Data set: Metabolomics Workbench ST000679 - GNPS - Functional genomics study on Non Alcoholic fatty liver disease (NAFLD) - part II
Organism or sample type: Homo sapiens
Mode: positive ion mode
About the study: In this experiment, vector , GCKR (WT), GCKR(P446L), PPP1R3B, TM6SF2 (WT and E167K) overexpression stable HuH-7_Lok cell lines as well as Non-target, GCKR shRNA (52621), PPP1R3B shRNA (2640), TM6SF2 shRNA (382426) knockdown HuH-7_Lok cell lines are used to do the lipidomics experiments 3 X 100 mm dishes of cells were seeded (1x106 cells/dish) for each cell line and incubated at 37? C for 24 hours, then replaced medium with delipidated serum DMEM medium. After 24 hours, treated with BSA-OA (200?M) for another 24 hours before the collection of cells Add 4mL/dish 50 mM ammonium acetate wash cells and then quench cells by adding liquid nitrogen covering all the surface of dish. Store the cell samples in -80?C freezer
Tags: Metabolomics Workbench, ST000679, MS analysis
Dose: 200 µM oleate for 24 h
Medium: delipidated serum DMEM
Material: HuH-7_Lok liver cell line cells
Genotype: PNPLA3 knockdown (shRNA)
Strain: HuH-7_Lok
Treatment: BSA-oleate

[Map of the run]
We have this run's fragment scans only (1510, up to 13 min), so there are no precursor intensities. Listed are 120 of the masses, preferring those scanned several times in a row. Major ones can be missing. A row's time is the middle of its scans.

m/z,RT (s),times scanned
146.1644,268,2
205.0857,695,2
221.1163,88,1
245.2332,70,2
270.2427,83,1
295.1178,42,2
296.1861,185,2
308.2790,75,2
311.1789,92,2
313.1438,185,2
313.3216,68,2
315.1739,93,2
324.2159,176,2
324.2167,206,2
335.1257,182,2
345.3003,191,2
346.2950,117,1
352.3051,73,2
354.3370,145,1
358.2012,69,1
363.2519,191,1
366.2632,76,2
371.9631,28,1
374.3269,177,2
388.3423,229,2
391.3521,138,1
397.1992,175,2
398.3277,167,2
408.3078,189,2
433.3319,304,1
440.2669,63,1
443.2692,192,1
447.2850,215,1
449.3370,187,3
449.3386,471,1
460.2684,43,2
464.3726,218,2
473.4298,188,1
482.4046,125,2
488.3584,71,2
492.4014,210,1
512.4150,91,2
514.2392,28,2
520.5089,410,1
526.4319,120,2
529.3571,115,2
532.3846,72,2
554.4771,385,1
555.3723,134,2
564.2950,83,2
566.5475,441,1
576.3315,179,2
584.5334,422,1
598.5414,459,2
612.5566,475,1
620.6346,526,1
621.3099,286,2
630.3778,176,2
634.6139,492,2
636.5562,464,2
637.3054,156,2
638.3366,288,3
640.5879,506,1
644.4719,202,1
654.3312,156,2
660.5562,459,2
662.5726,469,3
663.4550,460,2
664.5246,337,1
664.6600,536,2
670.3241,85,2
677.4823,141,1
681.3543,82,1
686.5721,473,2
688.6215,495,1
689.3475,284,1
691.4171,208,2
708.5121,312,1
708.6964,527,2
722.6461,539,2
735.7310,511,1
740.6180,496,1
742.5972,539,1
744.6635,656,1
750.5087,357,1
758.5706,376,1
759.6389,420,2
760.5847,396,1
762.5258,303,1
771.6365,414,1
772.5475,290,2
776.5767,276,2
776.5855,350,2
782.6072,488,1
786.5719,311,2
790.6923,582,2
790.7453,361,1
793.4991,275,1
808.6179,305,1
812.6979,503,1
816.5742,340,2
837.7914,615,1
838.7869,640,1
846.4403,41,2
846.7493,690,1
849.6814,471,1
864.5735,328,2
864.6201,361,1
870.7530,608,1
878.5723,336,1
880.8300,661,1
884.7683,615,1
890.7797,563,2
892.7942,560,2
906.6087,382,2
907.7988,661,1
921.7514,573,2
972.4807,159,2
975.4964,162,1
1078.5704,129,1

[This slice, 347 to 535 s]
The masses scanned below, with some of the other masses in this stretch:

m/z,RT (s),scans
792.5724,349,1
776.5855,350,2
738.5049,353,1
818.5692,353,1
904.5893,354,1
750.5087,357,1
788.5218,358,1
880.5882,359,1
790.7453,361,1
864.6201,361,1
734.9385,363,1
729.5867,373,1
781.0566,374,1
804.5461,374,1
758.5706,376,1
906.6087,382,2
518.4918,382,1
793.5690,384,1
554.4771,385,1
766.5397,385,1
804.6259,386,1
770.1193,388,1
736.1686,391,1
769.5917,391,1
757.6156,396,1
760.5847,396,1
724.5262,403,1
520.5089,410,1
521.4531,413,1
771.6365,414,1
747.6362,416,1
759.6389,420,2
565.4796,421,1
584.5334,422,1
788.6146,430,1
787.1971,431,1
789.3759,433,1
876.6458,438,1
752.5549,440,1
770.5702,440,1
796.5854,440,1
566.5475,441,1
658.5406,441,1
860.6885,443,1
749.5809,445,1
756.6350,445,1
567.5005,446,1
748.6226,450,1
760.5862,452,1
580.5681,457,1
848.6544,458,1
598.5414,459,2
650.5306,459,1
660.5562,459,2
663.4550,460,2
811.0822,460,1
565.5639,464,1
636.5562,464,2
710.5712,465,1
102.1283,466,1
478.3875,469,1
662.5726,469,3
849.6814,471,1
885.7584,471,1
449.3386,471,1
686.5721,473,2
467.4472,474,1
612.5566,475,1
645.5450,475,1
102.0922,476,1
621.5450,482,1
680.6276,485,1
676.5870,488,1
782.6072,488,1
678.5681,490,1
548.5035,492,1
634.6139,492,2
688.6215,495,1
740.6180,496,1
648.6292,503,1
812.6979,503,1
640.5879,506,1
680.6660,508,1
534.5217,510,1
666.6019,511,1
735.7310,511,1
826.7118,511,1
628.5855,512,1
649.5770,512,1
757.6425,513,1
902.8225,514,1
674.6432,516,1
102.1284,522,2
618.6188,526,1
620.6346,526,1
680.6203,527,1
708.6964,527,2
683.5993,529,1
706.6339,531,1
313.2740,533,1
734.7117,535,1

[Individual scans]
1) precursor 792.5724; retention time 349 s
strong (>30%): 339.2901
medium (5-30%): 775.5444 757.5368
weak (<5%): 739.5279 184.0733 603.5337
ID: C42H83NO10P+; most likely C42H79O10P as [M+NH4]+. No structure assigned. (p = 0.97). Likely class: Glycerophospholipids.
Fragment ions: 184.0733 = C5H15NO4P+; 339.2901 = C21H39O3+; 739.5279 = C42H76O8P+ (2 H2O + NH3 lost); 757.5368 = C42H78O9P+ (H2O + NH3 lost); 775.5444 = C42H80O10P+ (NH3 lost)

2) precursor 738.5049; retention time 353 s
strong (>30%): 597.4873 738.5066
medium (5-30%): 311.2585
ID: The ion is C41H73NO8P+. (p = 0.99).
Fragment ions: 311.2585 = C19H35O3+; 597.4873 = C39H65O4+; 738.5066 = C41H73NO8P+ precursor

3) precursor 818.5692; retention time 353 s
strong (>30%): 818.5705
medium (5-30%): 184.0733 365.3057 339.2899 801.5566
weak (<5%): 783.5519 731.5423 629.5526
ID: Precursor ion composition C47H81NO8P+; no structure assigned.
Fragment ions: 184.0733 = C5H15NO4P+; 339.2899 = C21H39O3+; 365.3057 = C23H41O3+; 629.5526 = C41H73O4+; 783.5519 = C47H78NO6P+•; 818.5705 = C47H81NO8P+ precursor

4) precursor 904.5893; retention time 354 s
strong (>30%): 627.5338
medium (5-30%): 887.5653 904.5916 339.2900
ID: C47H87NO13P+; most likely C47H83O13P as [M+NH4]+. No structure assigned. (p = 1.00).
Fragment ions: 339.2900 = C21H39O3+; 627.5338 = C41H71O4+; 887.5653 = C47H84O13P+ (NH3 lost); 904.5916 = C47H87NO13P+ precursor

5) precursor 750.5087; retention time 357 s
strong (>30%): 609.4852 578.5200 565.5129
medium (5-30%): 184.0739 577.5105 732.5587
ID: The ion is C42H73NO8P+.

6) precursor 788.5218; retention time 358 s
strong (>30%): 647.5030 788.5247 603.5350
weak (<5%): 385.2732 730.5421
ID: The ion is C45H75NO8P+. (p = 0.90). Likely class: Glycerophospholipids.
Fragment ions: 603.5350 = C39H71O4+; 647.5030 = C43H67O4+; 788.5247 = C45H75NO8P+ precursor

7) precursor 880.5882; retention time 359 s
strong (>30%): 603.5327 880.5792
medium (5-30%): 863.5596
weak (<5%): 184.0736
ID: C45H87NO13P+; most likely C45H83O13P as [M+NH4]+. No structure assigned. (p = 1.00). Likely class: Glycerophospholipids.
Fragment ions: 603.5327 = C39H71O4+; 863.5596 = C45H84O13P+ (NH3 lost)

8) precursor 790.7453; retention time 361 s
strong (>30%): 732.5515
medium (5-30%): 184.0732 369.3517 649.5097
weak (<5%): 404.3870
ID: Ion formula probably C54H96NO2+. Much of the strong signal is not assigned to this ion.

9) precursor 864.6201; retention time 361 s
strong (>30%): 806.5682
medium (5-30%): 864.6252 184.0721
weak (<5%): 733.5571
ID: Ion formula probably C46H88NO13+. What was isolated is the M+2 isotope of that ion.

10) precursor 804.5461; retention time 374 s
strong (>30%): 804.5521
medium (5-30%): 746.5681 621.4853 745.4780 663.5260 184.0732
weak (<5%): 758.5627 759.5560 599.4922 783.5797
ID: Ion formula probably C46H79NO8P+. (p = 0.76).
Fragment ions: 184.0732 = C5H15NO4P+; 745.4780 = C43H70O8P+ (C3H9N lost); 804.5521 = C46H79NO8P+ precursor

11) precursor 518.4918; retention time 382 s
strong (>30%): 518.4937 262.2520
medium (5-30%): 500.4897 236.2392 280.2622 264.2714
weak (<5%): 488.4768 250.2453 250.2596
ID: A weak lead: Cer 34:2;O2, C34H65NO3, [M+H-H2O]+. This ion alone may not settle the call. (p = 0.57).
Fragment ions: 262.2520 = C18H32N+; 280.2622 = C18H34NO+; 518.4937 = C34H64NO2+ precursor

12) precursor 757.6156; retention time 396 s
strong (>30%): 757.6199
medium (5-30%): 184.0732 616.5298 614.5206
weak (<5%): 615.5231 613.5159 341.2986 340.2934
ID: Likely the lipid SM 38:2;O2 (C43H85N2O6P, [M+H]+). A better scan would help confirm this. (p = 0.70).
Fragment ions: 184.0732 = C5H15NO4P+; 757.6199 = C43H86N2O6P+ precursor

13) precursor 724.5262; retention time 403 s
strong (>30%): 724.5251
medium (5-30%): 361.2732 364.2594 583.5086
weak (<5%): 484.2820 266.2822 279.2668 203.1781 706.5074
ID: A weak lead: PE O-36:5, C41H74NO7P, [M+H]+. (p = 0.59).
Fragment ions: 361.2732 = C23H37O3+; 364.2594 = C18H39NO4P+; 484.2820 = C25H43NO6P+; 583.5086 = C39H67O3+; 724.5251 = C41H75NO7P+ precursor

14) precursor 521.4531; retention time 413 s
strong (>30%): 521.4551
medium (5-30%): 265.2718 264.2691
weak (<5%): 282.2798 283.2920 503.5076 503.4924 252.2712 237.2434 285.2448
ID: No confident formula. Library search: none.

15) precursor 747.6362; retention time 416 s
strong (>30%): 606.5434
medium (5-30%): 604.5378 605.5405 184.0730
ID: Ranked ion formulas (unconfirmed): C42H88N2O6P+ 0.34. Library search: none.

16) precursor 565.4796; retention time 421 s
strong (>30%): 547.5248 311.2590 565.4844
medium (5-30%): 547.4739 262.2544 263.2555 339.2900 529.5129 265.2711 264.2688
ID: Ion formula probably C35H65O5+. Much of the strong signal is not assigned to this ion.

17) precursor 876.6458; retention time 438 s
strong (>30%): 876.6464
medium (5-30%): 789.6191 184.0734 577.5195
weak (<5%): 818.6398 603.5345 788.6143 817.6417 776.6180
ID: Ion formula probably C51H91NO8P+. (p = 0.51).
Fragment ions: 184.0734 = C5H15NO4P+; 577.5195 = C37H69O4+; 603.5345 = C39H71O4+; 818.6398 = C49H89NO6P+ (C2H2O2 lost); 876.6464 = C51H91NO8P+ precursor

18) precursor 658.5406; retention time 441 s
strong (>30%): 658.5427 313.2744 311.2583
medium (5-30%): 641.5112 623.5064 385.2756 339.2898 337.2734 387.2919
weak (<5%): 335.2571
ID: DG 38:6, C41H68O5, [M+NH4]+; diacylglycerol by its class-specific fragments.
Fragment ions: 311.2583 = C19H35O3+; 313.2744 = C19H37O3+; 335.2571 = C21H35O3+; 337.2734 = C21H37O3+; 339.2898 = C21H39O3+; 385.2756 = C25H37O3+; 387.2919 = C25H39O3+; 623.5064 = C41H67O4+ (H2O + NH3 lost); 641.5112 = C41H69O5+ (NH3 lost); 658.5427 = C41H72NO5+ precursor

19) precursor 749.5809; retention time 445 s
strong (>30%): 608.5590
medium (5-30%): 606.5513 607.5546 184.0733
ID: Ranked ion formulas (unconfirmed): C40H82N2O8P+ 0.21. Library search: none.

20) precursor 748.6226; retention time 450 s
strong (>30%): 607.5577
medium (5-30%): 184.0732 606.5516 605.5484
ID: C42H87NO7P+; most likely C42H86NO7P as [M+H]+. No structure assigned. (p = 0.95).
Fragment ions: 184.0732 = C5H15NO4P+; 605.5484 = C39H73O4+

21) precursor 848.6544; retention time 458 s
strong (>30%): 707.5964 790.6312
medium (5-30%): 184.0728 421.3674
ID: A weak lead: HexCer 42:2;O3, C48H91NO9, [M+Na]+. This ion alone may not settle the call. (p = 0.54)

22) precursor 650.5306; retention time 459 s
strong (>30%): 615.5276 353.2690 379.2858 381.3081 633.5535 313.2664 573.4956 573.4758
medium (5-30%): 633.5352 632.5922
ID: Ion formula probably C39H72NO6+. A better scan would help confirm this.

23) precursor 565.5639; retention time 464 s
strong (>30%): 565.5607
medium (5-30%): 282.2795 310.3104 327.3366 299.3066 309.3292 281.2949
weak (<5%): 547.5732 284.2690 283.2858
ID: Ranked ion formulas (unconfirmed): C36H73N2O2+ 0.30. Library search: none.

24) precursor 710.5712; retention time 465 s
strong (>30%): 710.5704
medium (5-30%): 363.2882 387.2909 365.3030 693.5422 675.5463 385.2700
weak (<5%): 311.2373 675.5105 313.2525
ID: C45H76NO5+; most likely C45H72O5 as [M+NH4]+. No structure assigned. (p = 0.97).
Fragment ions: 311.2373 = C22H31O+; 313.2525 = C22H33O+; 363.2882 = C23H39O3+; 365.3030 = C23H41O3+; 387.2909 = C25H39O3+; 693.5422 = C45H73O5+ (NH3 lost); 710.5704 = C45H76NO5+ precursor

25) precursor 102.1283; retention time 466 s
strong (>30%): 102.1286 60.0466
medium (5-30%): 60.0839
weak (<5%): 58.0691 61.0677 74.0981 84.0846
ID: Ion formula probably C6H16N+.

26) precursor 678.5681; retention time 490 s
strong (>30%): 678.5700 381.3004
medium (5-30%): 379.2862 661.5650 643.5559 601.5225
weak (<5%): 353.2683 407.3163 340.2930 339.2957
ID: Ion formula probably C41H76NO6+. (p = 0.71).
Fragment ions: 353.2683 = C21H37O4+; 379.2862 = C23H39O4+; 381.3004 = C23H41O4+; 407.3163 = C25H43O4+; 601.5225 = C39H69O4+ (C2H7NO2 lost); 643.5559 = C41H73NO4+•; 661.5650 = C41H75NO5+•; 678.5700 = C41H76NO6+ precursor

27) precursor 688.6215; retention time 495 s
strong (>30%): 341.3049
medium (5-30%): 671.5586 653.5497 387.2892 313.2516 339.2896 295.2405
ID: Ranked ion formulas (unconfirmed): C44H82NO4+ 0.68. Assuming C44H82NO4+: fragment formulas: 341.3049 C21H41O3+, 339.2896 C21H39O3+, 313.2516 C22H33O+, 295.2405 C22H31+. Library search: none.

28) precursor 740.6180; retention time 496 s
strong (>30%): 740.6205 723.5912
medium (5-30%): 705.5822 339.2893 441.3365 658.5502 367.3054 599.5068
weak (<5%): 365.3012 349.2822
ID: C47H82NO5+; most likely C47H78O5 as [M+NH4]+. No structure assigned. (p = 0.88).
Fragment ions: 339.2893 = C21H39O3+; 441.3365 = C29H45O3+; 599.5068 = C39H67O4+; 658.5502 = C42H74O5+•; 705.5822 = C47H77O4+ (H2O + NH3 lost); 723.5912 = C47H79O5+ (NH3 lost); 740.6205 = C47H82NO5+ precursor

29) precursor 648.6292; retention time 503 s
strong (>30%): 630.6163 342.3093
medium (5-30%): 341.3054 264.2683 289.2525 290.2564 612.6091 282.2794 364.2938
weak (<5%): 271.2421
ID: A weak lead: Cer 42:2;O2, C42H81NO3, [M+H]+. (p = 0.54).
Fragment ions: 264.2683 = C18H34N+; 271.2421 = C20H31+; 282.2794 = C18H36NO+; 289.2525 = C20H33O+; 341.3054 = C21H41O3+; 612.6091 = C42H78NO+ (2 H2O lost); 630.6163 = C42H80NO2+ (H2O lost)

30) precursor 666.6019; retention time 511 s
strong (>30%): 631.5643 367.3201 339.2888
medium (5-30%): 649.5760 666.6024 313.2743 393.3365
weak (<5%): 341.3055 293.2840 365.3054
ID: diacylglycerol; DG 18:1_20:1; C41H76O5; [M+NH4]+.
Fragment ions: 313.2743 = C19H37O3+; 339.2888 = C21H39O3+; 367.3201 = C23H43O3+; 393.3365 = C25H45O3+; 631.5643 = C41H75O4+ (H2O + NH3 lost); 649.5760 = C41H77O5+ (NH3 lost); 666.6024 = C41H80NO5+ precursor

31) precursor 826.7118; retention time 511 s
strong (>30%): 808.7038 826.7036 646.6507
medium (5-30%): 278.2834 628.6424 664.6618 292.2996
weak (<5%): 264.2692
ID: Precursor loses H2O to 808.7038, C6H12O6 to 646.6507. No confident formula. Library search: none.

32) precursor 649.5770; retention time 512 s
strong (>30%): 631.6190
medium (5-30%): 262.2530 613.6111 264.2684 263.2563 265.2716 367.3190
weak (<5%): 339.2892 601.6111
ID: Appears at about the same time as scan 30, and together they fit one molecule, C41H76O5, as [M+NH4]+ there and [M+H]+ here. So this ion is probably C41H77O5+.

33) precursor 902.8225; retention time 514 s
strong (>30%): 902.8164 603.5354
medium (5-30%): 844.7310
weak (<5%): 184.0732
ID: Ion formula probably C57H108NO6+.
Fragment ions: 603.5354 = C39H71O4+; 902.8164 = C57H108NO6+ precursor

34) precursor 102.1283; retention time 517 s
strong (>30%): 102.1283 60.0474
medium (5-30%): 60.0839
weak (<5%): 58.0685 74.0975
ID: Ion formula probably C6H16N+.

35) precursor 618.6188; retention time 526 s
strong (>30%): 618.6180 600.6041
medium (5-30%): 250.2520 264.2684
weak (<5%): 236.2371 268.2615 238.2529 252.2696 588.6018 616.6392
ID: The ion is C41H80NO2+. (p = 0.99).
Fragment ions: 236.2371 = C16H30N+; 238.2529 = C16H32N+; 250.2520 = C17H32N+; 252.2696 = C17H34N+; 264.2684 = C18H34N+; 618.6180 = C41H80NO2+ precursor

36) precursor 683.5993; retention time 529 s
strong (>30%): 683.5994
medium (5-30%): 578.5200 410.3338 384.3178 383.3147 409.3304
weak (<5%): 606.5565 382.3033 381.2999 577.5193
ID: The ion is C41H80NO6+. What was isolated is the M+1 isotope of that ion.

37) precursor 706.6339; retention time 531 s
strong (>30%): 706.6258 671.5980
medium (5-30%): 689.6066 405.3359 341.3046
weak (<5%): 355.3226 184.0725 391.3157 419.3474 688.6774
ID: Precursor loses NH3 to 689.6066, H2O + NH3 to 671.5980. No confident formula. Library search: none.

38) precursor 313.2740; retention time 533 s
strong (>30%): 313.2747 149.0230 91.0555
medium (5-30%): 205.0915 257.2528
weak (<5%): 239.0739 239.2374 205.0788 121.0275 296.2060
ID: The ion is C19H37O3+. Possibly formed in the source.

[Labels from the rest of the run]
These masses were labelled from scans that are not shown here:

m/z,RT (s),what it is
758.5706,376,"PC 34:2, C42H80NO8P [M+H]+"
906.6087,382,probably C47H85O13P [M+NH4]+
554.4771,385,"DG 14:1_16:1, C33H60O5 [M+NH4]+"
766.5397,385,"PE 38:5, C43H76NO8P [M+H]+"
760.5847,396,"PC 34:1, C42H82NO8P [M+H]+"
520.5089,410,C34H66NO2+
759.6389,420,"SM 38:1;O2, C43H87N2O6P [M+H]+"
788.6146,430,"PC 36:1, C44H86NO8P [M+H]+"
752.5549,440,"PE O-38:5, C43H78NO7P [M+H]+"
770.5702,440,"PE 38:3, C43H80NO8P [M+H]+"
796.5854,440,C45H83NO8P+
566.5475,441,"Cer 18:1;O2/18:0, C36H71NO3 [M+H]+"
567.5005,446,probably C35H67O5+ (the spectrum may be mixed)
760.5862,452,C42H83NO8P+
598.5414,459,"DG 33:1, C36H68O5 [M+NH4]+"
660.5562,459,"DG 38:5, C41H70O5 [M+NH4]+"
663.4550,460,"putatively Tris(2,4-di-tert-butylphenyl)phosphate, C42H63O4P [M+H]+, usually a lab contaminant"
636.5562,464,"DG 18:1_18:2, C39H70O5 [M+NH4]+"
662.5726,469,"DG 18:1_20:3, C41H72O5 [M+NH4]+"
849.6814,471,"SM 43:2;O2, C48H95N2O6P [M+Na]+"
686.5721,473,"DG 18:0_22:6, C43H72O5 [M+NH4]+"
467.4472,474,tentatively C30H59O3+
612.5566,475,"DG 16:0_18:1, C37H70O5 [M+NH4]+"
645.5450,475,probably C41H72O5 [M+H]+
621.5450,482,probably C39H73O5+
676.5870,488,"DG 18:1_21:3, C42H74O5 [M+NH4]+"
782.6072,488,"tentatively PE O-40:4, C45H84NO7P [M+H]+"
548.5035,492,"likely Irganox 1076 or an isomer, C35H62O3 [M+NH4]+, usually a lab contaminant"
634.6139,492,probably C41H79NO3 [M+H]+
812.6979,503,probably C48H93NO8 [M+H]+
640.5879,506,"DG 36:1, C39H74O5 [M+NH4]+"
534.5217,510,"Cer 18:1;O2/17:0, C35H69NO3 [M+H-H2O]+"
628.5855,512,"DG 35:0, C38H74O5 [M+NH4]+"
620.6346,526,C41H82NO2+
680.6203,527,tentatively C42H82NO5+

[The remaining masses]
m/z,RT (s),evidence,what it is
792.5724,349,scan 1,probably C42H79O10P [M+NH4]+
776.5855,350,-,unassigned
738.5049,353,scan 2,C41H73NO8P+
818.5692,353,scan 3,C47H81NO8P+
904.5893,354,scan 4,probably C47H83O13P [M+NH4]+
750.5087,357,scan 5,probably C42H73NO8P+
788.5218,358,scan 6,C45H75NO8P+
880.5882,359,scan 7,probably C45H83O13P [M+NH4]+
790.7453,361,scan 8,tentatively C54H96NO2+ (the spectrum may be mixed)
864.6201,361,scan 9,perhaps an isotope peak of C46H88NO13+
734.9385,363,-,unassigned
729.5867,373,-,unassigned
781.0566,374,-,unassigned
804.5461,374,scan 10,tentatively C46H79NO8P+
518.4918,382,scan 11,"tentatively Cer 34:2;O2, C34H65NO3 [M+H-H2O]+"
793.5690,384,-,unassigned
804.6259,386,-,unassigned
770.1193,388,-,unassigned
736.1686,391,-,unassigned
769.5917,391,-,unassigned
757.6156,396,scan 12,"likely SM 38:2;O2, C43H85N2O6P [M+H]+"
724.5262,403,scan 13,"tentatively PE O-36:5, C41H74NO7P [M+H]+"
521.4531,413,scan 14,unassigned
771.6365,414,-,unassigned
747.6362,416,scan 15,unassigned
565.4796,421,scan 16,tentatively C35H65O5+ (the spectrum may be mixed)
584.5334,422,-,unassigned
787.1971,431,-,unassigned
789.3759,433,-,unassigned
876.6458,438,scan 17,tentatively C51H91NO8P+
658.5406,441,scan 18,"DG 38:6, C41H68O5 [M+NH4]+"
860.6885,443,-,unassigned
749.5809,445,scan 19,unassigned
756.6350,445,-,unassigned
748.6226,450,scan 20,probably C42H86NO7P [M+H]+
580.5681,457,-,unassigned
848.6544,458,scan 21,"tentatively HexCer 42:2;O3, C48H91NO9 [M+Na]+"
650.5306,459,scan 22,tentatively C39H72NO6+
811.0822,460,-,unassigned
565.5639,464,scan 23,unassigned
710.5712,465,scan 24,probably C45H72O5 [M+NH4]+
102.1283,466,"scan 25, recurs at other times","tentatively C6H16N+ (perhaps background, or a peak's tail)"
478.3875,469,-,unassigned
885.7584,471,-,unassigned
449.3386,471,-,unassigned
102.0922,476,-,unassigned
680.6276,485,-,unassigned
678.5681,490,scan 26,tentatively C41H76NO6+
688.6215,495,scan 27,unassigned
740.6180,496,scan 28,probably C47H78O5 [M+NH4]+
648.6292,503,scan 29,"tentatively Cer 42:2;O2, C42H81NO3 [M+H]+"
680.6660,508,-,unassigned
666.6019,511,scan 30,"DG 18:1_20:1, C41H76O5 [M+NH4]+"
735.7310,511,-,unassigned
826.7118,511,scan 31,unassigned
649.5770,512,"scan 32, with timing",probably [M+H]+ of the molecule that gives 666.6019 (DG 18:1_20:1)
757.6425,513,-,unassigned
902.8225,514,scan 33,tentatively C57H108NO6+
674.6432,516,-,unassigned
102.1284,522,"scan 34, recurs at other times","tentatively C6H16N+ (perhaps background, or a peak's tail)"
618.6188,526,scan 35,C41H80NO2+
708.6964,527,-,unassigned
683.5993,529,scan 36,perhaps an isotope peak of C41H80NO6+
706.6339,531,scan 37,unassigned
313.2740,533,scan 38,probably C19H37O3+
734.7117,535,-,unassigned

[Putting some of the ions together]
- At 511 s, 2 masses probably come from one molecule, DG 18:1_20:1 (C41H76O5): 666.6019 [M+NH4]+ and 649.5770 [M+H]+.